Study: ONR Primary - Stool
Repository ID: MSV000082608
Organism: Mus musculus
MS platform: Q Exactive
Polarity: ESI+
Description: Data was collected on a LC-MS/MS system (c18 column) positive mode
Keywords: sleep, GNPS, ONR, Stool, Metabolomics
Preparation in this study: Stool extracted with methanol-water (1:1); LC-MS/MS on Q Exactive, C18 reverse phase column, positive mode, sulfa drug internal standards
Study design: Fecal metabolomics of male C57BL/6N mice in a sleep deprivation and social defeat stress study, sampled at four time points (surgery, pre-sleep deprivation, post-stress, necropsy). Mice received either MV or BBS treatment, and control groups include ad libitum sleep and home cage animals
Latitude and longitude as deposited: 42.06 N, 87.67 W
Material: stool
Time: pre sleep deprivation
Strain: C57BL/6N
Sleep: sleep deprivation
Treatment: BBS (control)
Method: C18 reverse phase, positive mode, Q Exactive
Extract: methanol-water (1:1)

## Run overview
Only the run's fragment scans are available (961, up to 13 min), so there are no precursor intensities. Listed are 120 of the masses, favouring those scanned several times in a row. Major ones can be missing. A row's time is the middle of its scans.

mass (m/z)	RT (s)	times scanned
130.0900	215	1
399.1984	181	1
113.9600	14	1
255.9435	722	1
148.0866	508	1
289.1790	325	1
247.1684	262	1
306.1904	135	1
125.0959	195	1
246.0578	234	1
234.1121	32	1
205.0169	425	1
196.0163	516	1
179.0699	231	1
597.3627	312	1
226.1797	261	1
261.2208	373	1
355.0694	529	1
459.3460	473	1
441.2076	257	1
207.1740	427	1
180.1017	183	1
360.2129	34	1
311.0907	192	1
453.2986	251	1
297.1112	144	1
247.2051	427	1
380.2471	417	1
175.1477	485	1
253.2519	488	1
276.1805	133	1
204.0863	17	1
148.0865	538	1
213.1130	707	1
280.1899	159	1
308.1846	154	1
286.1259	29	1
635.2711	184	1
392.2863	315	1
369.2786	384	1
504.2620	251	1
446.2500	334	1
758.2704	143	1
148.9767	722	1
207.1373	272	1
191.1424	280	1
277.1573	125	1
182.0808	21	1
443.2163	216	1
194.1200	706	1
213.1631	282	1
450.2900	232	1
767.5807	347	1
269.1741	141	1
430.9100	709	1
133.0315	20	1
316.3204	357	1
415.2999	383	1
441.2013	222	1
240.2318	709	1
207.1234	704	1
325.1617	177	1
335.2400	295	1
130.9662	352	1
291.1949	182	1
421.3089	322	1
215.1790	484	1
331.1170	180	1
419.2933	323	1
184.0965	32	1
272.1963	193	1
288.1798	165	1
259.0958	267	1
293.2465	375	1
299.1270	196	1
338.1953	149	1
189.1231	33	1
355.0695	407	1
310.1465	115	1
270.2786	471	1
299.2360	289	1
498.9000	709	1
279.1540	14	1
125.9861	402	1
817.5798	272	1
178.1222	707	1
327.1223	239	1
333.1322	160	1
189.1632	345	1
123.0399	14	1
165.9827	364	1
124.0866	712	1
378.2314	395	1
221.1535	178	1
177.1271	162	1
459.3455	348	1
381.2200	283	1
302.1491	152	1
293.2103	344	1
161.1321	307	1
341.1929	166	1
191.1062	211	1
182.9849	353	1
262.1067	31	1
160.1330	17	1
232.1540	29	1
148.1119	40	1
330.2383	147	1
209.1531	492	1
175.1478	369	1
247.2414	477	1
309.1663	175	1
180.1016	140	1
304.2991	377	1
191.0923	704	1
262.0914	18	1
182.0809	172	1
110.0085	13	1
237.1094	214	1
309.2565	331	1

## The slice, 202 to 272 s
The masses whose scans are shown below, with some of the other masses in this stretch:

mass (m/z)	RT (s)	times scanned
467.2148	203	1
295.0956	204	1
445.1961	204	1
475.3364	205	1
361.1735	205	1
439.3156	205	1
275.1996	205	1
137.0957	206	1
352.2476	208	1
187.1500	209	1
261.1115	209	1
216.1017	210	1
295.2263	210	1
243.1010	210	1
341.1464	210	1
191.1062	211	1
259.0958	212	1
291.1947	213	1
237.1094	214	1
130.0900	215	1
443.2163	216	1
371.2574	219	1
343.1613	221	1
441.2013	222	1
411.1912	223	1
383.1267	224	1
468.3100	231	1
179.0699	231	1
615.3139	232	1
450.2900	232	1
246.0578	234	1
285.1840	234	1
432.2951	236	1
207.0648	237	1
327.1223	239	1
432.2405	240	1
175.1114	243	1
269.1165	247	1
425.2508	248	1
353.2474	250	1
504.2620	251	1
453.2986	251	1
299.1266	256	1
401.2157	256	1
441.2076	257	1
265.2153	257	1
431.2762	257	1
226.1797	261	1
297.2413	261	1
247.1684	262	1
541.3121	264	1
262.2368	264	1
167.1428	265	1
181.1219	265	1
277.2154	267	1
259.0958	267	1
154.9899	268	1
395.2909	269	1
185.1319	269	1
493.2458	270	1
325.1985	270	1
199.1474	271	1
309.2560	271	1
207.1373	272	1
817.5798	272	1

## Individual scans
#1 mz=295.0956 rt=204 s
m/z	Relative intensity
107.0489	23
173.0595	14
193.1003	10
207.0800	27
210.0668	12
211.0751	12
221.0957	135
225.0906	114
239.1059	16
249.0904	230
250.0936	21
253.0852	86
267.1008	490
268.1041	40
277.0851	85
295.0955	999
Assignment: Composition C18H15O4+; not identified further. Confidence 1.00.
Assigned peaks: 107.0489 C7H7O+ | 207.0800 C15H11O+ | 221.0957 C16H13O+ | 225.0906 C15H13O2+ | 249.0904 C17H13O2+ | 253.0852 C16H13O3+ | 267.1008 C17H15O3+ | 277.0851 C18H13O3+ | 295.0955 C18H15O4+ (precursor)

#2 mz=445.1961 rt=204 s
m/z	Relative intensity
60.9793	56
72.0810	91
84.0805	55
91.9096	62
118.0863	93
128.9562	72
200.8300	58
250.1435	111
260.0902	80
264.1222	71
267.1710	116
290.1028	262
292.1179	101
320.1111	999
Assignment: Candidate ion formulas, none certain: C23H29N2O7+, score 0.69. Top candidate: [M+H]+ of C23H28N2O7. Under C23H29N2O7+: peaks explained: 320.1111 C16H18NO6+, 292.1179 C15H18NO5+, 290.1028 C15H16NO5+, 267.1710 C14H23N2O3+, 264.1222 C14H18NO4+, 260.0902 C14H14NO4+, 250.1435 C14H20NO3+, 118.0863 C5H12NO2+, 84.0805 C5H10N+, 72.0810 C4H10N+. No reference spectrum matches.

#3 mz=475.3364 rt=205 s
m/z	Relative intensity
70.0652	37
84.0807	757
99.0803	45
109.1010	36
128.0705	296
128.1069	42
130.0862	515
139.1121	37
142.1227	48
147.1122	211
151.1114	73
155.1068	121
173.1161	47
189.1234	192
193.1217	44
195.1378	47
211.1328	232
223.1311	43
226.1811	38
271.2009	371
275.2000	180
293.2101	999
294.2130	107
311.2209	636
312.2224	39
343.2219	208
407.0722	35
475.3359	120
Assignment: Tentative composition C24H47N2O7+. Confidence 0.59.
Assigned peaks: 84.0807 C5H10N+ | 99.0803 C6H11O+ | 128.0705 C6H10NO2+ | 128.1069 C7H14NO+ | 130.0862 C6H12NO2+ | 142.1227 C8H16NO+ | 147.1122 C6H15N2O2+ | 151.1114 C10H15O+ | 155.1068 C9H15O2+ | 173.1161 C9H17O3+ | 189.1234 C8H17N2O3+ | 193.1217 C12H17O2+ | 195.1378 C12H19O2+ | 211.1328 C12H19O3+ | 271.2009 C14H27N2O3+ | 311.2209 C18H31O4+ | 343.2219 C17H31N2O5+ | 475.3359 C24H47N2O7+ (precursor)

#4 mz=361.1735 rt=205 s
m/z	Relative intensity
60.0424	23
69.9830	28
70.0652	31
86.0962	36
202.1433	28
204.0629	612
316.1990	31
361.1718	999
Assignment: Fragments with one fitting formula: 86.0962 C5H12N+, 70.0652 C4H8N+. No formula scored well. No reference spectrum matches.

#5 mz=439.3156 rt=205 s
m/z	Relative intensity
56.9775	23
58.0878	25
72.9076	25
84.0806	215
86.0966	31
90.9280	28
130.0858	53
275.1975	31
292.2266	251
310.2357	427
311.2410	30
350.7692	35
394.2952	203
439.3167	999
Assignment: Tentative composition C24H43N2O5+. This scan alone may not settle the call. Confidence 0.73.
Assigned peaks: 84.0806 C5H10N+ | 86.0966 C5H12N+ | 130.0858 C6H12NO2+ | 292.2266 C18H30NO2+ | 394.2952 C23H40NO4+ | 439.3167 C24H43N2O5+ (precursor)

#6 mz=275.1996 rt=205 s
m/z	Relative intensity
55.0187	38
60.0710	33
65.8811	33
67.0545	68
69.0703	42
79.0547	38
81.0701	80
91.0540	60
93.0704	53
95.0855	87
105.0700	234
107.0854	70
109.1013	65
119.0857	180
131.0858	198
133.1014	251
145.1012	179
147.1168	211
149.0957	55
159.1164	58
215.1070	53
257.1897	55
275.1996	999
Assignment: Composition C18H27O2+; not identified further. Confidence 1.00. Likely class: Fatty Acyls.
Assigned peaks: 55.0187 C3H3O+ | 67.0545 C5H7+ | 69.0703 C5H9+ | 79.0547 C6H7+ | 81.0701 C6H9+ | 91.0540 C7H7+ | 93.0704 C7H9+ | 95.0855 C7H11+ | 105.0700 C8H9+ | 107.0854 C8H11+ | 109.1013 C8H13+ | 119.0857 C9H11+ | 131.0858 C10H11+ | 133.1014 C10H13+ | 145.1012 C11H13+ | 147.1168 C11H15+ | 149.0957 C10H13O+ | 159.1164 C12H15+ | 257.1897 C18H25O+ | 275.1996 C18H27O2+ (precursor)

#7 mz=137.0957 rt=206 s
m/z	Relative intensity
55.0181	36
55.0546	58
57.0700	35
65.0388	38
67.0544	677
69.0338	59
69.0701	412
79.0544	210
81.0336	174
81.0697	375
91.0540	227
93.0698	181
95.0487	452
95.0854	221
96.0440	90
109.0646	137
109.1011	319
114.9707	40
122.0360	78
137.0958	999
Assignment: Composition C9H13O+; not identified further. Confidence 1.00.
Assigned peaks: 55.0181 C3H3O+ | 55.0546 C4H7+ | 57.0700 C4H9+ | 65.0388 C5H5+ | 67.0544 C5H7+ | 69.0338 C4H5O+ | 69.0701 C5H9+ | 79.0544 C6H7+ | 81.0336 C5H5O+ | 81.0697 C6H9+ | 91.0540 C7H7+ | 93.0698 C7H9+ | 95.0487 C6H7O+ | 95.0854 C7H11+ | 109.0646 C7H9O+ | 109.1011 C8H13+ | 137.0958 C9H13O+ (precursor)

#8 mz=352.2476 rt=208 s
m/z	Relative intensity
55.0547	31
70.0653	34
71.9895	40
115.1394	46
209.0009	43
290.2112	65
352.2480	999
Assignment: Tentative composition C20H34NO4+. Confidence 0.74.
Structure candidates for C20H33NO4 [M+H]+, most likely first: CCCC(=NOCC)C1=C(O)CC2(CCCCCCCCC2)OC1=O (0.13) | something else (0.87)
Assigned peaks: 55.0547 C4H7+ | 70.0653 C4H8N+ | 290.2112 C18H28NO2+ | 352.2480 C20H34NO4+ (precursor)

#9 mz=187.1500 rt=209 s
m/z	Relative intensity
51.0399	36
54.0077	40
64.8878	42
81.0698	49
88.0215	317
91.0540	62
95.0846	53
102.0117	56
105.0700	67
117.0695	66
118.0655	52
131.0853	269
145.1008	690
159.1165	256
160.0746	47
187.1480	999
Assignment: Composition C14H19+; not identified further. Confidence 0.91.
Assigned peaks: 81.0698 C6H9+ | 91.0540 C7H7+ | 95.0846 C7H11+ | 105.0700 C8H9+ | 117.0695 C9H9+ | 131.0853 C10H11+ | 145.1008 C11H13+ | 159.1165 C12H15+ | 187.1480 C14H19+ (precursor)

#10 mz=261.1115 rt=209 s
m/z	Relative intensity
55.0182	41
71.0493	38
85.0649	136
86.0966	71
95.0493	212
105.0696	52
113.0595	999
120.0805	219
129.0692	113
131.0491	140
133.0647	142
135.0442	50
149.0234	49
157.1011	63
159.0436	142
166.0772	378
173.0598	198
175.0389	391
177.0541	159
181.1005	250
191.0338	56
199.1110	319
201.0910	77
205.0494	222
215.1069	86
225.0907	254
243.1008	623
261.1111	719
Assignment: Level 4: C15H17O4+.
Assigned peaks: 55.0182 C3H3O+ | 85.0649 C5H9O+ | 95.0493 C6H7O+ | 105.0696 C8H9+ | 113.0595 C6H9O2+ | 129.0692 C10H9+ | 131.0491 C9H7O+ | 133.0647 C9H9O+ | 135.0442 C8H7O2+ | 149.0234 C8H5O3+ | 157.1011 C12H13+ | 159.0436 C10H7O2+ | 166.0772 C13H10+• | 173.0598 C11H9O2+ | 175.0389 C10H7O3+ | 177.0541 C10H9O3+ | 181.1005 C14H13+ | 191.0338 C10H7O4+ | 199.1110 C14H15O+ | 201.0910 C13H13O2+ | 205.0494 C11H9O4+ | 215.1069 C14H15O2+ | 225.0907 C15H13O2+ | 243.1008 C15H15O3+ | 261.1111 C15H17O4+ (precursor)

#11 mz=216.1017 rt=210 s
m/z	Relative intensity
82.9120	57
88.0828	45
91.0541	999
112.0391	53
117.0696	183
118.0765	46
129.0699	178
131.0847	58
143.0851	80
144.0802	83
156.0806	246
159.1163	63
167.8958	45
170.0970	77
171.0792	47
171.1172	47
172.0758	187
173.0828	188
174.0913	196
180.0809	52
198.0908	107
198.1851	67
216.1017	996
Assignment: Composition C13H14NO2+; not identified further. Confidence 0.99.
Assigned peaks: 91.0541 C7H7+ | 112.0391 C5H6NO2+ | 117.0696 C9H9+ | 129.0699 C10H9+ | 131.0847 C10H11+ | 143.0851 C11H11+ | 144.0802 C10H10N+ | 156.0806 C11H10N+ | 170.0970 C12H12N+ | 171.0792 C12H11O+ | 172.0758 C11H10NO+ | 173.0828 C11H11NO+• | 174.0913 C11H12NO+ | 180.0809 C13H10N+ | 198.0908 C13H12NO+ | 216.1017 C13H14NO2+ (precursor)

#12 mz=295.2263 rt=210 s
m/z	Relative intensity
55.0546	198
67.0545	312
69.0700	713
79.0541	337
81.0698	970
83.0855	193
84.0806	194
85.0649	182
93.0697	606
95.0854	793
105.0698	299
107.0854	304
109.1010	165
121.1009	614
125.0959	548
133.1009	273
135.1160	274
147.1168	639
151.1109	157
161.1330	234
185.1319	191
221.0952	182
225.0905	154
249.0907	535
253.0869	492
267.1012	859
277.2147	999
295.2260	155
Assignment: Fragments with one fitting formula: 147.1168 C11H15+, 135.1160 C10H15+, 133.1009 C10H13+, 125.0959 C8H13O+, 121.1009 C9H13+, 109.1010 C8H13+, 107.0854 C8H11+, 105.0698 C8H9+, 95.0854 C7H11+, 93.0697 C7H9+, 85.0649 C5H9O+, 84.0806 C5H10N+, 83.0855 C6H11+, 81.0698 C6H9+, 79.0541 C6H7+, 69.0700 C5H9+, 67.0545 C5H7+, 55.0546 C4H7+. Commonly read as 84.0806 (lysine or pipecolate immonium), though other structures fit. No formula scored well. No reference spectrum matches.

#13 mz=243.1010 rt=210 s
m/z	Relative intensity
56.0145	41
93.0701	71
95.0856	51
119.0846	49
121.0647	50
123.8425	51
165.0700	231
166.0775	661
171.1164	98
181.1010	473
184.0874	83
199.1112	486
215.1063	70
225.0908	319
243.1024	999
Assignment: Composition C15H15O3+; not identified further. Confidence 1.00. Likely class: Benzene and substituted derivatives.
Assigned peaks: 93.0701 C7H9+ | 95.0856 C7H11+ | 119.0846 C9H11+ | 121.0647 C8H9O+ | 165.0700 C13H9+ | 166.0775 C13H10+• | 171.1164 C13H15+ | 181.1010 C14H13+ | 184.0874 C13H12O+• | 199.1112 C14H15O+ | 215.1063 C14H15O2+ | 225.0908 C15H13O2+ | 243.1024 C15H15O3+ (precursor)

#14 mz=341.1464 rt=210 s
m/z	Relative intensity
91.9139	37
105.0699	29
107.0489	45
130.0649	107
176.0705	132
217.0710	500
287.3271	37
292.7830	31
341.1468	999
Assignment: C17H22N2NaO4+; most likely C17H22N2O4 as [M+Na]+. No structure assigned. This scan alone may not settle the call. Confidence 0.72.
Assigned peaks: 105.0699 C8H9+ | 107.0489 C7H7O+ | 130.0649 C9H8N+ | 176.0705 C10H10NO2+ | 217.0710 C10H12NNaO3+• | 341.1468 C17H22N2NaO4+ (precursor)

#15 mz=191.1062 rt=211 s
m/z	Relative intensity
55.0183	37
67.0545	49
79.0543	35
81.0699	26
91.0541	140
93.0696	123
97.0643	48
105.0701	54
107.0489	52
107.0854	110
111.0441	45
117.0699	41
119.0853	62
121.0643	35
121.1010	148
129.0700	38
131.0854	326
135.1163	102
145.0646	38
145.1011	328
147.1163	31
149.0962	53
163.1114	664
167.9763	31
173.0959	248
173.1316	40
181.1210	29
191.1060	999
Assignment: Composition C12H15O2+; not identified further. Confidence 1.00.
Assigned peaks: 55.0183 C3H3O+ | 67.0545 C5H7+ | 79.0543 C6H7+ | 91.0541 C7H7+ | 93.0696 C7H9+ | 97.0643 C6H9O+ | 105.0701 C8H9+ | 107.0489 C7H7O+ | 107.0854 C8H11+ | 111.0441 C6H7O2+ | 117.0699 C9H9+ | 119.0853 C9H11+ | 121.0643 C8H9O+ | 121.1010 C9H13+ | 129.0700 C10H9+ | 131.0854 C10H11+ | 135.1163 C10H15+ | 145.0646 C10H9O+ | 145.1011 C11H13+ | 147.1163 C11H15+ | 149.0962 C10H13O+ | 163.1114 C11H15O+ | 173.0959 C12H13O+ | 191.1060 C12H15O2+ (precursor)

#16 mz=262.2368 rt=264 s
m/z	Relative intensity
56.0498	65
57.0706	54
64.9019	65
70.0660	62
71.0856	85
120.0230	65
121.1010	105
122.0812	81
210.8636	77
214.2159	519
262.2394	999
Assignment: Candidate ion formulas, none certain: C14H32NO3+, score 0.53. Under C14H32NO3+: fragment formulas: 214.2159 C13H28NO+, 122.0812 C4H12NO3+, 121.1010 C9H13+, 71.0856 C5H11+, 57.0706 C4H9+, 56.0498 C3H6N+. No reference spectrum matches.

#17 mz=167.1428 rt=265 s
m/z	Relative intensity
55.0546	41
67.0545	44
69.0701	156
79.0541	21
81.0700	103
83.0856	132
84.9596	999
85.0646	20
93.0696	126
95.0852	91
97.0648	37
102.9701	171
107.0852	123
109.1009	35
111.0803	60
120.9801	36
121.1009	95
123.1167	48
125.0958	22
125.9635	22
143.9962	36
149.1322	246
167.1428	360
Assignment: Composition C11H19O+; not identified further.

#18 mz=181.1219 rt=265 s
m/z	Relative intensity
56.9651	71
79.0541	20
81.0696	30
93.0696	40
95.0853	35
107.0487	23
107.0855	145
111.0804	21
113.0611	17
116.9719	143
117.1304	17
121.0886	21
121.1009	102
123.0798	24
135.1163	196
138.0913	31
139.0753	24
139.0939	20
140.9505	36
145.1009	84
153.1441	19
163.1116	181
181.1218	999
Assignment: [M+H]+ of C11H16O2, probably Dihydroactinidiolide, CC1(C)CCCC2(C)OC(=O)C=C12. Confidence 0.84.
Structure candidates for C11H16O2 [M+H]+, most likely first: Dihydroactinidiolide, CC1(C)CCCC2(C)OC(=O)C=C12 (0.84) | something else (0.16)
Assigned peaks: 79.0541 C6H7+ | 81.0696 C6H9+ | 93.0696 C7H9+ | 95.0853 C7H11+ | 107.0487 C7H7O+ | 107.0855 C8H11+ | 111.0804 C7H11O+ | 121.1009 C9H13+ | 123.0798 C8H11O+ | 135.1163 C10H15+ | 139.0753 C8H11O2+ | 145.1009 C11H13+ | 163.1116 C11H15O+ | 181.1218 C11H17O2+ (precursor)

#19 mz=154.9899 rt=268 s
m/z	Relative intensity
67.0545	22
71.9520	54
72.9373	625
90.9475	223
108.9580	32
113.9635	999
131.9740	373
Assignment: Likely inorganic or metal-containing ion. Confidence 0.80.

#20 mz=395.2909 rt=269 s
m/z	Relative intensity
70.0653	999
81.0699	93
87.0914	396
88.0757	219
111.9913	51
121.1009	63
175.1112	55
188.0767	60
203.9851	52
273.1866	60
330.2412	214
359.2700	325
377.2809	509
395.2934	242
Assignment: C22H39N2O4+; most likely C22H38N2O4 as [M+H]+. No structure assigned. Confidence 0.81.
Assigned peaks: 70.0653 C4H8N+ | 81.0699 C6H9+ | 87.0914 C4H11N2+ | 88.0757 C4H10NO+ | 121.1009 C9H13+ | 175.1112 C12H15O+ | 330.2412 C21H32NO2+ | 359.2700 C22H35N2O2+ | 377.2809 C22H37N2O3+ | 395.2934 C22H39N2O4+ (precursor)

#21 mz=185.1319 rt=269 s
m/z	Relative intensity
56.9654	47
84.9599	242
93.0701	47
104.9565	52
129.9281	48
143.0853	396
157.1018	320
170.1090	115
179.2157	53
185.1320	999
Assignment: Composition C14H17+; not identified further. This scan alone may not settle the call. Confidence 0.98.
Assigned peaks: 93.0701 C7H9+ | 143.0853 C11H11+ | 157.1018 C12H13+ | 170.1090 C13H14+• | 185.1320 C14H17+ (precursor)

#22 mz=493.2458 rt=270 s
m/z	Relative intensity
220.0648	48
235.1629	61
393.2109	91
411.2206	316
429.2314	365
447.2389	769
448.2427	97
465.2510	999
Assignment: Mass differences fit CO to 465.2510, CH2O2 + H2O to 429.2314. No formula scored well. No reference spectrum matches.

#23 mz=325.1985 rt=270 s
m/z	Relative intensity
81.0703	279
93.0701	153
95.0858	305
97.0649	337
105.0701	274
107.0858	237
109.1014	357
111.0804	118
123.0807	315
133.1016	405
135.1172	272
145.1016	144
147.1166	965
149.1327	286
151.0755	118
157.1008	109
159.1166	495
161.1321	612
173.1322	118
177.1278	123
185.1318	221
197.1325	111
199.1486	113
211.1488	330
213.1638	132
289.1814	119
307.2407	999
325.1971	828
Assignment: Tentative composition C18H29O5+. This scan alone may not settle the call. Confidence 0.70.
Assigned peaks: 81.0703 C6H9+ | 93.0701 C7H9+ | 95.0858 C7H11+ | 97.0649 C6H9O+ | 105.0701 C8H9+ | 107.0858 C8H11+ | 109.1014 C8H13+ | 111.0804 C7H11O+ | 123.0807 C8H11O+ | 133.1016 C10H13+ | 135.1172 C10H15+ | 145.1016 C11H13+ | 147.1166 C11H15+ | 149.1327 C11H17+ | 151.0755 C9H11O2+ | 157.1008 C12H13+ | 159.1166 C12H15+ | 161.1321 C12H17+ | 173.1322 C13H17+ | 177.1278 C12H17O+ | 197.1325 C15H17+ | 199.1486 C15H19+ | 211.1488 C16H19+ | 213.1638 C16H21+ | 325.1971 C18H29O5+ (precursor)

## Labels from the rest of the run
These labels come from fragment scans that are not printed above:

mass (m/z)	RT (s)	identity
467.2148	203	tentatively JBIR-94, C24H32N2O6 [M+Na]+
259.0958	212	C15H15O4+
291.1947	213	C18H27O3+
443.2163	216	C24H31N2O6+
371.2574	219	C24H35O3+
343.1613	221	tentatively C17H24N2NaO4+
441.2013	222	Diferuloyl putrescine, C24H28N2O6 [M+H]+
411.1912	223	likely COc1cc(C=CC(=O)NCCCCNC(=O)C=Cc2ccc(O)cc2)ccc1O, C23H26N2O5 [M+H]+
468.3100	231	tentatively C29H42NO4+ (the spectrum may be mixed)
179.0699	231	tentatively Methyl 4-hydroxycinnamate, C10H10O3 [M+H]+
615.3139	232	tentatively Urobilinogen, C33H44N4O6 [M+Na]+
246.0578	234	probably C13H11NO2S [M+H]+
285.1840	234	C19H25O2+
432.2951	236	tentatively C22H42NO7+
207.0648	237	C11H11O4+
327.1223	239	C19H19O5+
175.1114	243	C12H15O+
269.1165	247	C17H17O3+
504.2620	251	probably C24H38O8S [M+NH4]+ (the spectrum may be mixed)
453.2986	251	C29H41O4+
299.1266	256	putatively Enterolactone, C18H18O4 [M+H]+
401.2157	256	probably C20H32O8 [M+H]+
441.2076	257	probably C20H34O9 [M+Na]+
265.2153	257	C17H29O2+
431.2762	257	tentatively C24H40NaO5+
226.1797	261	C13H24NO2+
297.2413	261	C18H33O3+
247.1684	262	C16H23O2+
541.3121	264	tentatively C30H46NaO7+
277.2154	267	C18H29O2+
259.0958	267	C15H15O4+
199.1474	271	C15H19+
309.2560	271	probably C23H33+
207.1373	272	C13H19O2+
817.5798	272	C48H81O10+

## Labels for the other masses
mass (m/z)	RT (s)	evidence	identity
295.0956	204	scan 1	C18H15O4+
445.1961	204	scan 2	unassigned
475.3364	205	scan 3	tentatively C24H47N2O7+
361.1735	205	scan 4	unassigned
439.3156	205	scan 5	tentatively C24H43N2O5+
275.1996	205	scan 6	C18H27O2+
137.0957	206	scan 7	C9H13O+
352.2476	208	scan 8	tentatively C20H34NO4+
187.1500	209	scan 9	C14H19+
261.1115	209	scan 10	C15H17O4+
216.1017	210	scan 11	C13H14NO2+
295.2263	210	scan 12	unassigned
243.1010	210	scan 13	C15H15O3+
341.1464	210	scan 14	probably C17H22N2O4 [M+Na]+
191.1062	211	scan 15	C12H15O2+
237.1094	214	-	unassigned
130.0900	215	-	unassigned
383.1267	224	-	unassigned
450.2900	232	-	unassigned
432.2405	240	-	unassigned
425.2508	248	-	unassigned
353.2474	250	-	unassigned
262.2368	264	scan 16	unassigned
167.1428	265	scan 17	probably C11H19O+
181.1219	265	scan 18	likely Dihydroactinidiolide, C11H16O2 [M+H]+
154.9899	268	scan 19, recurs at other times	probably an inorganic or metal-containing ion (perhaps background, or a peak's tail)
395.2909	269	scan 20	probably C22H38N2O4 [M+H]+
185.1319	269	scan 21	probably C14H17+
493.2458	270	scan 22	unassigned
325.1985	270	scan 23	tentatively C18H29O5+